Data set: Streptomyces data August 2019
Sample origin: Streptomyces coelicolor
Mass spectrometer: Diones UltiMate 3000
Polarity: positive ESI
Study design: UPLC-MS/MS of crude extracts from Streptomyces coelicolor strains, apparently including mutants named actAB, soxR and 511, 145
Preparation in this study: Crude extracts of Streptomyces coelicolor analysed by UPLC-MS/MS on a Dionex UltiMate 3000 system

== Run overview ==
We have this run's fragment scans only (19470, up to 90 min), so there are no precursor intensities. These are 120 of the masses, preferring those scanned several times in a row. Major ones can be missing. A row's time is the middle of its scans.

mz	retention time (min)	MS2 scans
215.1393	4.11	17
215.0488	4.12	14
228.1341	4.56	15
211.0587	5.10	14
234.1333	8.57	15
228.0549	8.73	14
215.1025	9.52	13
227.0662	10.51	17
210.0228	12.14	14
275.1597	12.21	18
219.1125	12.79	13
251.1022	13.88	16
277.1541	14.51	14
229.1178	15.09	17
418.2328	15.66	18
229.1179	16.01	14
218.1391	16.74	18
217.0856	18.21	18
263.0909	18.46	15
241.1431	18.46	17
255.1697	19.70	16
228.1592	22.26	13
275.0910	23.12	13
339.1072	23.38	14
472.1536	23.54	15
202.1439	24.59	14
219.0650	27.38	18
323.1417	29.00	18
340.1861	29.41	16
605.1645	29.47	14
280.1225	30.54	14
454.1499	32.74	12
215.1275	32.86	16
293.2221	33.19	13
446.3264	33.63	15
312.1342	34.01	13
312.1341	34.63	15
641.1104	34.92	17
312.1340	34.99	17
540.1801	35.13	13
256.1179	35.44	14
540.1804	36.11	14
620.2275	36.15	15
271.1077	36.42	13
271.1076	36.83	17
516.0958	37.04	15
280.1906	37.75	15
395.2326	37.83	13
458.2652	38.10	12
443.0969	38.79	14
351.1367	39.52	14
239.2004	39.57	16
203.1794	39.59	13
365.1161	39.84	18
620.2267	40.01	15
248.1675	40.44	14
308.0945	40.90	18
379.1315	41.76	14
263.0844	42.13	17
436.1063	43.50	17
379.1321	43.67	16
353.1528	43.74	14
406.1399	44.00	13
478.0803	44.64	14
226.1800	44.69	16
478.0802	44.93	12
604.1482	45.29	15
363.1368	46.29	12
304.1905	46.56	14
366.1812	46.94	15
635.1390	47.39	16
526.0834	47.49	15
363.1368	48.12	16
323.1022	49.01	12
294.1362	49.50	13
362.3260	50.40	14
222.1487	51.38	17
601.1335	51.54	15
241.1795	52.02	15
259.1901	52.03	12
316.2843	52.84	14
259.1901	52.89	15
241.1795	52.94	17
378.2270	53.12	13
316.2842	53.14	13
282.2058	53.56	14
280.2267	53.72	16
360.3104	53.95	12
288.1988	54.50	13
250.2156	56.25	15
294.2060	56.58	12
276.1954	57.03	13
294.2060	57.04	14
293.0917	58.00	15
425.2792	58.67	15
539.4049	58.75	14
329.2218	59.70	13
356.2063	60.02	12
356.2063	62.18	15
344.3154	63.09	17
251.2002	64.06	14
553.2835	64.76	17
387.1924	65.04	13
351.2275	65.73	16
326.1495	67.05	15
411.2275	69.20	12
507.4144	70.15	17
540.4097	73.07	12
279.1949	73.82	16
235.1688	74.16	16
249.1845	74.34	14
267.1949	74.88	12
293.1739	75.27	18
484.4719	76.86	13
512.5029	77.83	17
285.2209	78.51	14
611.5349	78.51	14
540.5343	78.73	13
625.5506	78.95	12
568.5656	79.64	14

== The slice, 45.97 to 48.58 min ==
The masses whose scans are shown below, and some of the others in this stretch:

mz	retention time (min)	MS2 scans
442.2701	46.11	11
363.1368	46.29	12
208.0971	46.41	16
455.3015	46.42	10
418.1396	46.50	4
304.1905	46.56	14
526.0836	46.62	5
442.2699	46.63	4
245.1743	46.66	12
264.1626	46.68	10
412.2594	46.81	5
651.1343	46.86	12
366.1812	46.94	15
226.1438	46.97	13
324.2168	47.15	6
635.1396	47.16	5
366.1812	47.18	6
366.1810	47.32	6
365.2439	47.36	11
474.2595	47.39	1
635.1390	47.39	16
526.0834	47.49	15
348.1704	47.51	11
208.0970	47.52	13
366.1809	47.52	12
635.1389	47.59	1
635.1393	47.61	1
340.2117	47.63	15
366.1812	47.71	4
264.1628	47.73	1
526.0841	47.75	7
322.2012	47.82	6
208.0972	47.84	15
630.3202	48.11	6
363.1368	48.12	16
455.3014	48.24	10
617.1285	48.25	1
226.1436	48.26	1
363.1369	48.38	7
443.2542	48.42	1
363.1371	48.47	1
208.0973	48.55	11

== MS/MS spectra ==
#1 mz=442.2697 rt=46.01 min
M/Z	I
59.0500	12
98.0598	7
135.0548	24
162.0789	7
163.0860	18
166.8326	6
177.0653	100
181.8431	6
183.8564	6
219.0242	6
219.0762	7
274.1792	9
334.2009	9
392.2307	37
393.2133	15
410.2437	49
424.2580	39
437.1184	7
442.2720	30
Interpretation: Best ion formula, uncertain: C25H36N3O4+. Estimated probability 0.59.
Peaks:
- m/z 59.0500 C3H7O+
- m/z 98.0598 C5H8NO+
- m/z 135.0548 C7H7N2O+
- m/z 163.0860 C9H11N2O+
- m/z 177.0653 C9H9N2O2+
- m/z 219.0762 C11H11N2O3+
- m/z 274.1792 C17H24NO2+
- m/z 334.2009 C19H28NO4+
- m/z 392.2307 C24H30N3O2+
- m/z 410.2437 C24H32N3O3+ (CH4O lost)
- m/z 424.2580 C25H34N3O3+ (H2O lost)
- m/z 442.2720 C25H36N3O4+ (precursor)

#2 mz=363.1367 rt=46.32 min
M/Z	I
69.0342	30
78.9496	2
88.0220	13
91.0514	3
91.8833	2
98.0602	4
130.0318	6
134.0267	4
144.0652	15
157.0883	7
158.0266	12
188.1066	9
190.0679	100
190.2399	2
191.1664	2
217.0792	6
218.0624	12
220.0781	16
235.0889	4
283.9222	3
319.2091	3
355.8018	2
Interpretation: Ion C18H23N2O4S+, likely [M+H]+ of C18H22N2O4S; structure open. Estimated probability 0.74.
Peaks:
- m/z 69.0342 C4H5O+
- m/z 88.0220 C3H6NS+
- m/z 98.0602 C5H8NO+
- m/z 130.0318 C5H8NOS+
- m/z 144.0652 C6H10NO3+
- m/z 158.0266 C6H8NO2S+
- m/z 188.1066 C12H14NO+
- m/z 190.0679 C11H12NS+
- m/z 217.0792 C12H13N2S+
- m/z 218.0624 C12H12NOS+
- m/z 220.0781 C12H14NOS+
- m/z 235.0889 C12H15N2OS+

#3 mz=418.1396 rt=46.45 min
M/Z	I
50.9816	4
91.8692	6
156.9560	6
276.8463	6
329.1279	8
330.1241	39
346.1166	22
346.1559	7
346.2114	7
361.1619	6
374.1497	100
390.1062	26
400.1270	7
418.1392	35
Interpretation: Ion C23H20N3O5+, likely [M+H]+ of C23H19N3O5; structure open. Estimated probability 0.84.
Peaks:
- m/z 329.1279 C21H17N2O2+ (C2H3NO3 lost)
- m/z 346.1166 C20H16N3O3+ (C3H4O2 lost)
- m/z 346.1559 C21H20N3O2+ (C2O3 lost)
- m/z 374.1497 C22H20N3O3+ (CO2 lost)
- m/z 390.1062 C21H16N3O5+ (C2H4 lost)
- m/z 400.1270 C23H18N3O4+ (H2O lost)
- m/z 418.1392 C23H20N3O5+ (precursor)
Chance of each structure for C23H19N3O5 [M+H]+:
- CCC1(O)C(=O)OCc2c1cc1n(c2=O)Cc2c-1nc1cc(C)c(N)c3c1c2C=CO3 0.06
- CCC1(O)C(=O)OCc2c1cc1n(c2=O)Cc2c-1nc1ccccc1c2C=CC(N)=O 0.05
- CCC1(O)C(=O)OCc2c1cc1n(c2=O)Cc2cc3cc(C=CC(N)=O)ccc3nc2-1 0.04
- CCC1(O)C(=O)OCc2c1cc1n(c2=O)Cc2cc3c(C=CC(N)=O)cccc3nc2-1 0.03
- something else 0.82

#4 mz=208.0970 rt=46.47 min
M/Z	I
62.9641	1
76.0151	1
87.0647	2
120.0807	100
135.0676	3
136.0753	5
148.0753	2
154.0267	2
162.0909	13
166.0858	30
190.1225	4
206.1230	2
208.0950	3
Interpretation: Tentatively N-acetylphenylalanine, CC(=O)NC(Cc1ccccc1)C(=O)O (C11H13NO3, [M+H]+). Estimated probability 0.61.
Peaks:
- m/z 120.0807 C8H10N+ (C3H4O3 lost)
- m/z 136.0753 C8H10NO+ (C3H4O2 lost)
- m/z 162.0909 C10H12NO+ (CH2O2 lost)
- m/z 166.0858 C9H12NO2+ (C2H2O lost)
- m/z 208.0950 C11H14NO3+ (precursor)
Chance of each structure for C11H13NO3 [M+H]+:
- N-acetylphenylalanine, CC(=O)NC(Cc1ccccc1)C(=O)O 0.61
- something else 0.39

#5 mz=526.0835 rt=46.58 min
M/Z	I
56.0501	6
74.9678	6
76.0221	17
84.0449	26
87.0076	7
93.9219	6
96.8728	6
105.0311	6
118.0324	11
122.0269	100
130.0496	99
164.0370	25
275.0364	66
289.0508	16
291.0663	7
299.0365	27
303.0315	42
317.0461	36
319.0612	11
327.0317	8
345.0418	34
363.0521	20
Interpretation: Best ion formula, uncertain: C22H24NO10S2+. Estimated probability 0.53.
Peaks:
- m/z 56.0501 C3H6N+
- m/z 76.0221 C2H6NS+
- m/z 84.0449 C4H6NO+
- m/z 87.0076 C3H3O3+
- m/z 118.0324 C4H8NOS+
- m/z 122.0269 C3H8NO2S+
- m/z 130.0496 C5H8NO3+
- m/z 164.0370 C5H10NO3S+
- m/z 275.0364 C14H11O4S+
- m/z 289.0508 C15H13O4S+
- m/z 299.0365 C16H11O4S+
- m/z 303.0315 C15H11O5S+
- m/z 345.0418 C17H13O6S+

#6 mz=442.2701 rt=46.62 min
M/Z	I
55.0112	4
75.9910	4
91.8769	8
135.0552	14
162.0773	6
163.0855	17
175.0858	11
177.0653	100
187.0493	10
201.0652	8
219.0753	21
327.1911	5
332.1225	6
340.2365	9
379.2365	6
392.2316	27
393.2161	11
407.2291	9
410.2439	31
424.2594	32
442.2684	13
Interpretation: Best ion formula, uncertain: C25H36N3O4+. Estimated probability 0.59.
Peaks:
- m/z 135.0552 C7H7N2O+
- m/z 163.0855 C9H11N2O+
- m/z 175.0858 C10H11N2O+
- m/z 177.0653 C9H9N2O2+
- m/z 187.0493 C10H7N2O2+
- m/z 201.0652 C11H9N2O2+
- m/z 219.0753 C11H11N2O3+
- m/z 340.2365 C21H30N3O+
- m/z 379.2365 C24H31N2O2+ (CH5NO2 lost)
- m/z 392.2316 C24H30N3O2+
- m/z 393.2161 C24H29N2O3+
- m/z 407.2291 C25H31N2O3+ (H2O + NH3 lost)
- m/z 410.2439 C24H32N3O3+ (CH4O lost)
- m/z 424.2594 C25H34N3O3+ (H2O lost)
- m/z 442.2684 C25H36N3O4+ (precursor)

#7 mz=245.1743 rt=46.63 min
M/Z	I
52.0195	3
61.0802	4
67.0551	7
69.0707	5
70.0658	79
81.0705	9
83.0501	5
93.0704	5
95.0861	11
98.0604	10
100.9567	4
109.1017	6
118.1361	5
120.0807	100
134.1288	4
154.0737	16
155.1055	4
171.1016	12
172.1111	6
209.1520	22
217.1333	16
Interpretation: Mass differences fit 2 H2O to 209.1520. Low-mass fragments fit 172.1111 C12H14N+, 171.1016 C9H15O3+, 120.0807 C8H10N+, 109.1017 C8H13+, 95.0861 C7H11+, 81.0705 C6H9+, 70.0658 C4H8N+, 67.0551 C5H7+. Commonly read as 120.0807 (phenylalanine immonium), 70.0658 (proline immonium), though other structures fit.

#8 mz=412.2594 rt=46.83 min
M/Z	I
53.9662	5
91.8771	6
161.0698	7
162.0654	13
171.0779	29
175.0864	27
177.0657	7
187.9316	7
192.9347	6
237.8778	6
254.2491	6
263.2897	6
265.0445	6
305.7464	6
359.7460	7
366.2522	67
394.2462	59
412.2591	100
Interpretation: Mass differences fit H2O to 394.2462, CH2O2 to 366.2522. Candidate ion formulas, none certain: C24H34N3O3+, score 0.93. Top candidate: [M+H]+ of C24H33N3O3. Assuming C24H34N3O3+: assigned product ions: 394.2462 C24H32N3O2+, 366.2522 C23H32N3O+, 177.0657 C9H9N2O2+, 175.0864 C10H11N2O+, 162.0654 C8H8N3O+, 161.0698 C9H9N2O+.

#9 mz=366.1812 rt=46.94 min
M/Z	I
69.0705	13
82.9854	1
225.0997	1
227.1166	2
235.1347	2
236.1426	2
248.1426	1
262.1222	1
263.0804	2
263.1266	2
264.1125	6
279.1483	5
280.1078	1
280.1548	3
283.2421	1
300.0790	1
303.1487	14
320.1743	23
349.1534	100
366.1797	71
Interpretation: Ion C21H24N3O3+, likely [M+H]+ of C21H23N3O3; structure open. Estimated probability 0.97.
Peaks:
- m/z 69.0705 C5H9+
- m/z 264.1125 C16H14N3O+
- m/z 279.1483 C18H19N2O+ (C3H5NO2 lost)
- m/z 303.1487 C20H19N2O+ (CH5NO2 lost)
- m/z 320.1743 C20H22N3O+ (CH2O2 lost)
- m/z 349.1534 C21H21N2O3+ (NH3 lost)
- m/z 366.1797 C21H24N3O3+ (precursor)

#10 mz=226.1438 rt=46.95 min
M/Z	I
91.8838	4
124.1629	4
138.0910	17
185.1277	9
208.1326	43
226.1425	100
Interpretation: Ion C12H20NO3+, likely [M+H]+ of C12H19NO3; structure open. Estimated probability 0.90.
Peaks:
- m/z 138.0910 C8H12NO+ (C4H8O2 lost)
- m/z 208.1326 C12H18NO2+ (H2O lost)
- m/z 226.1425 C12H20NO3+ (precursor)
Chance of each structure for C12H19NO3 [M+H]+:
- 1-(2,4-dimethoxyphenyl)-2-(dimethylamino)ethanol, COc1ccc(C(O)CN(C)C)c(OC)c1 0.11
- Macromerine, COc1ccc(C(O)CN(C)C)cc1OC 0.03
- something else 0.86

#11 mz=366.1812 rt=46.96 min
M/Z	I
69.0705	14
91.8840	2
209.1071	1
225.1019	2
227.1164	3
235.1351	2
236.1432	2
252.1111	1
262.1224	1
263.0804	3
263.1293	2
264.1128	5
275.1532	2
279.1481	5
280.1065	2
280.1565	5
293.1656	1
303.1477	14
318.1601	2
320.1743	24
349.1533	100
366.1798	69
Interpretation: Ion C21H24N3O3+, likely [M+H]+ of C21H23N3O3; structure open. Estimated probability 0.97.
Peaks:
- m/z 69.0705 C5H9+
- m/z 264.1128 C16H14N3O+
- m/z 279.1481 C18H19N2O+ (C3H5NO2 lost)
- m/z 303.1477 C20H19N2O+ (CH5NO2 lost)
- m/z 320.1743 C20H22N3O+ (CH2O2 lost)
- m/z 349.1533 C21H21N2O3+ (NH3 lost)
- m/z 366.1798 C21H24N3O3+ (precursor)

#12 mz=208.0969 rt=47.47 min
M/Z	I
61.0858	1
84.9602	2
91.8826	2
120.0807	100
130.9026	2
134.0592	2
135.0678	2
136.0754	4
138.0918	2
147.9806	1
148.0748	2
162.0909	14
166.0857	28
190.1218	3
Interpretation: Tentatively N-acetylphenylalanine, CC(=O)NC(Cc1ccccc1)C(=O)O (C11H13NO3, [M+H]+). Estimated probability 0.61.
Peaks:
- m/z 120.0807 C8H10N+ (C3H4O3 lost)
- m/z 136.0754 C8H10NO+ (C3H4O2 lost)
- m/z 162.0909 C10H12NO+ (CH2O2 lost)
- m/z 166.0857 C9H12NO2+ (C2H2O lost)
Chance of each structure for C11H13NO3 [M+H]+:
- N-acetylphenylalanine, CC(=O)NC(Cc1ccccc1)C(=O)O 0.61
- something else 0.39

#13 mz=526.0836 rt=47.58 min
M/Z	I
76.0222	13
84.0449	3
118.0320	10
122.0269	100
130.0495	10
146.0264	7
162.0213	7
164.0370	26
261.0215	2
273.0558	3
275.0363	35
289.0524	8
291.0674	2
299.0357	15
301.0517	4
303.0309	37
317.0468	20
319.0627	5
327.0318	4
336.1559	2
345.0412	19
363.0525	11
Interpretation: Best ion formula, uncertain: C22H24NO10S2+. Estimated probability 0.53.
Peaks:
- m/z 76.0222 C2H6NS+
- m/z 118.0320 C4H8NOS+
- m/z 122.0269 C3H8NO2S+
- m/z 130.0495 C5H8NO3+
- m/z 146.0264 C5H8NO2S+
- m/z 162.0213 C5H8NO3S+
- m/z 164.0370 C5H10NO3S+
- m/z 275.0363 C14H11O4S+
- m/z 289.0524 C15H13O4S+
- m/z 299.0357 C16H11O4S+
- m/z 303.0309 C15H11O5S+
- m/z 317.0468 C16H13O5S+
- m/z 319.0627 C16H15O5S+
- m/z 363.0525 C17H15O7S+

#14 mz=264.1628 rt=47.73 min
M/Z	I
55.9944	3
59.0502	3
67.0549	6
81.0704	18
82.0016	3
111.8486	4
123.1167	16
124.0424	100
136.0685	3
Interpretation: Ion C12H26NO3S+, likely [M+H]+ of C12H25NO3S; structure open. Estimated probability 0.85.
Peaks:
- m/z 67.0549 C5H7+
- m/z 81.0704 C6H9+
- m/z 123.1167 C9H15+
- m/z 124.0424 C3H10NO2S+

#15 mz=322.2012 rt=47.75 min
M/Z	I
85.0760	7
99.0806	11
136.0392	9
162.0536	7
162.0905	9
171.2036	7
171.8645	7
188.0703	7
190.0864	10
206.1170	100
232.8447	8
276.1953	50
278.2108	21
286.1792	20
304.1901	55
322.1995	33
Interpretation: Ion formula C18H28NO4+; adduct and structure open. Estimated probability 1.00.
Peaks:
- m/z 99.0806 C6H11O+
- m/z 136.0392 C7H6NO2+
- m/z 162.0536 C9H8NO2+
- m/z 162.0905 C10H12NO+
- m/z 190.0864 C11H12NO2+
- m/z 206.1170 C12H16NO2+
- m/z 276.1953 C17H26NO2+ (CH2O2 lost)
- m/z 278.2108 C17H28NO2+ (CO2 lost)
- m/z 286.1792 C18H24NO2+ (2 H2O lost)
- m/z 304.1901 C18H26NO3+ (H2O lost)
- m/z 322.1995 C18H28NO4+ (precursor)

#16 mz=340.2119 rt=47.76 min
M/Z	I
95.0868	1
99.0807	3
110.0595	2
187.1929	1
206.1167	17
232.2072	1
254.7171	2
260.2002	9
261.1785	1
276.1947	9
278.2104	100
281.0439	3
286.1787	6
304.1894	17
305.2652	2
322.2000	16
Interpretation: Ion formula C18H30NO5+; adduct and structure open. Estimated probability 1.00.
Peaks:
- m/z 206.1167 C12H16NO2+
- m/z 260.2002 C17H26NO+ (CH4O4 lost)
- m/z 276.1947 C17H26NO2+ (CH2O2 + H2O lost)
- m/z 278.2104 C17H28NO2+ (CH2O3 lost)
- m/z 286.1787 C18H24NO2+ (3 H2O lost)
- m/z 304.1894 C18H26NO3+ (2 H2O lost)
- m/z 322.2000 C18H28NO4+ (H2O lost)

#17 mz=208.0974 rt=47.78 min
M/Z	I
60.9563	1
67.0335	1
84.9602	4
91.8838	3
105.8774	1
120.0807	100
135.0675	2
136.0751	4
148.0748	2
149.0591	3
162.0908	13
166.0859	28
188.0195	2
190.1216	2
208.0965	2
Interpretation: Neutral formula C11H13NO3 ([M+H]+); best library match N-acetylphenylalanine, SMILES CC(=O)NC(Cc1ccccc1)C(=O)O.
Peaks:
- m/z 120.0807 C8H10N+ phenylalanine immonium
- m/z 149.0591 C9H9O2+ (C2H5NO lost)
- m/z 162.0908 C10H12NO+ (CH2O2 lost)
- m/z 166.0859 C9H12NO2+ (C2H2O lost)
- m/z 208.0965 C11H14NO3+ (precursor)

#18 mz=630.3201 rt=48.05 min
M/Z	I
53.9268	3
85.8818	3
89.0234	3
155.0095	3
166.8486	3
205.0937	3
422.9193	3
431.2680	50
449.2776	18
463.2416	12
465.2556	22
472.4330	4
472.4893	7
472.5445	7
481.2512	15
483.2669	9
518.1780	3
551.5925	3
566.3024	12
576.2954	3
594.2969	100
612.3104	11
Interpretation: Best ion formula, uncertain: C33H48N3O7S+. Estimated probability 0.68.
Peaks:
- m/z 431.2680 C28H35N2O2+
- m/z 449.2776 C28H37N2O3+
- m/z 481.2512 C28H37N2O3S+
- m/z 483.2669 C28H39N2O3S+
- m/z 566.3024 C32H44N3O4S+ (CH2O2 + H2O lost)
- m/z 594.2969 C33H44N3O5S+ (2 H2O lost)
- m/z 612.3104 C33H46N3O6S+ (H2O lost)

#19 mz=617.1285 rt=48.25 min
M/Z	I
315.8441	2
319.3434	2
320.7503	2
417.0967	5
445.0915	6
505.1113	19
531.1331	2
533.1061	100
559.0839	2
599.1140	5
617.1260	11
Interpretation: Best ion formula, uncertain: C32H25O13+. This ion alone may not settle the call. Estimated probability 0.51.
Peaks:
- m/z 417.0967 C24H17O7+
- m/z 445.0915 C25H17O8+
- m/z 505.1113 C27H21O10+
- m/z 533.1061 C28H21O11+ (C4H4O2 lost)
- m/z 599.1140 C32H23O12+ (H2O lost)
- m/z 617.1260 C32H25O13+ (precursor)

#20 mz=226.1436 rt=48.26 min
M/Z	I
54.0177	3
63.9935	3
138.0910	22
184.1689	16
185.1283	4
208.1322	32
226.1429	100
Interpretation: Ion C12H20NO3+, likely [M+H]+ of C12H19NO3; structure open. Estimated probability 0.75.
Peaks:
- m/z 63.9935 C4O+•
- m/z 138.0910 C8H12NO+ (C4H8O2 lost)
- m/z 208.1322 C12H18NO2+ (H2O lost)
- m/z 226.1429 C12H20NO3+ (precursor)

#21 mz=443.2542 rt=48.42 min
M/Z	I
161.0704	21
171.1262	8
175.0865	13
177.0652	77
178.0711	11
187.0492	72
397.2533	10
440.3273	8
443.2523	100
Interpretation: Candidate ion formulas, none certain: C25H35N2O5+, score 0.38.

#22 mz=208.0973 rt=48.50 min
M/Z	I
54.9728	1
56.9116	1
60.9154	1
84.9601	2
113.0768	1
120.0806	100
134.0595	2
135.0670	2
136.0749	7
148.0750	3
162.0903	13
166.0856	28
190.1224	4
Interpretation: Tentatively N-acetylphenylalanine, CC(=O)NC(Cc1ccccc1)C(=O)O (C11H13NO3, [M+H]+). Estimated probability 0.61. Class: Carboxylic acids and derivatives.
Peaks:
- m/z 120.0806 C8H10N+ (C3H4O3 lost)
- m/z 136.0749 C8H10NO+ (C3H4O2 lost)
- m/z 162.0903 C10H12NO+ (CH2O2 lost)
- m/z 166.0856 C9H12NO2+ (C2H2O lost)
Chance of each structure for C11H13NO3 [M+H]+:
- N-acetylphenylalanine, CC(=O)NC(Cc1ccccc1)C(=O)O 0.61
- something else 0.39

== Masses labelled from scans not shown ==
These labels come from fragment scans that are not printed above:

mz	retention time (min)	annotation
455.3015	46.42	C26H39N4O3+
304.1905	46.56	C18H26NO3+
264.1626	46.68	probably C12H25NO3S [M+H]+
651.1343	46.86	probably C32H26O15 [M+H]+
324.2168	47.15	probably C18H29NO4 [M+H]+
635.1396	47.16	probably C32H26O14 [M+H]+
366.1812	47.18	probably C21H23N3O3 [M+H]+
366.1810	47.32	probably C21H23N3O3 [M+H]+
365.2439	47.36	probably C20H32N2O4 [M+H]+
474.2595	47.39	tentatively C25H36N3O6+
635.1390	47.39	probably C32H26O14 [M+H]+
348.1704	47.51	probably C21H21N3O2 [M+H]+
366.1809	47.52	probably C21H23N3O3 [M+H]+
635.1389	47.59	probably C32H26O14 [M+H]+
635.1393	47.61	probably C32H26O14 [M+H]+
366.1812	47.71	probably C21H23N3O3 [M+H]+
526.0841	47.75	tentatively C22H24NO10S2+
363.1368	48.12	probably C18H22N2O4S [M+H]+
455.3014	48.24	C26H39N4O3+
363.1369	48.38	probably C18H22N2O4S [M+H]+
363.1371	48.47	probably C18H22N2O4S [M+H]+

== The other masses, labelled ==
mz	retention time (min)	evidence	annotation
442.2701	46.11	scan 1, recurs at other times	tentatively C25H36N3O4+ (perhaps background, or a peak's tail)
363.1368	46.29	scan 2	probably C18H22N2O4S [M+H]+
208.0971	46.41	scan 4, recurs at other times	tentatively N-acetylphenylalanine, C11H13NO3 [M+H]+ (perhaps background, or a peak's tail)
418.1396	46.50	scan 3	probably C23H19N3O5 [M+H]+
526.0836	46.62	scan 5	tentatively C22H24NO10S2+
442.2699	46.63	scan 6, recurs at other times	tentatively C25H36N3O4+ (perhaps background, or a peak's tail)
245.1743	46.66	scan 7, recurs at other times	unknown (perhaps background, or a peak's tail)
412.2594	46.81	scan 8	unknown
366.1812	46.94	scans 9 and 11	probably C21H23N3O3 [M+H]+
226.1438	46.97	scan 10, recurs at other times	probably C12H19NO3 [M+H]+ (perhaps background, or a peak's tail)
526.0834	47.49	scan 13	tentatively C22H24NO10S2+
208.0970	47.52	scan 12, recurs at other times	tentatively N-acetylphenylalanine, C11H13NO3 [M+H]+ (perhaps background, or a peak's tail)
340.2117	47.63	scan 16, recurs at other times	C18H30NO5+ (perhaps background, or a peak's tail)
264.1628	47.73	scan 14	probably C12H25NO3S [M+H]+
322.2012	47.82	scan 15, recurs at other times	C18H28NO4+ (perhaps background, or a peak's tail)
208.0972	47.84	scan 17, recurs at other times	putatively N-acetylphenylalanine, C11H13NO3 [M+H]+ (perhaps background, or a peak's tail)
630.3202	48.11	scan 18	tentatively C33H48N3O7S+
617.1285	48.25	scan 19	tentatively C32H25O13+
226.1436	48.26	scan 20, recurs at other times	probably C12H19NO3 [M+H]+ (perhaps background, or a peak's tail)
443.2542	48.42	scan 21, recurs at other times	unknown (perhaps background, or a peak's tail)
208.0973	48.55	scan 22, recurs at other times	tentatively N-acetylphenylalanine, C11H13NO3 [M+H]+ (perhaps background, or a peak's tail)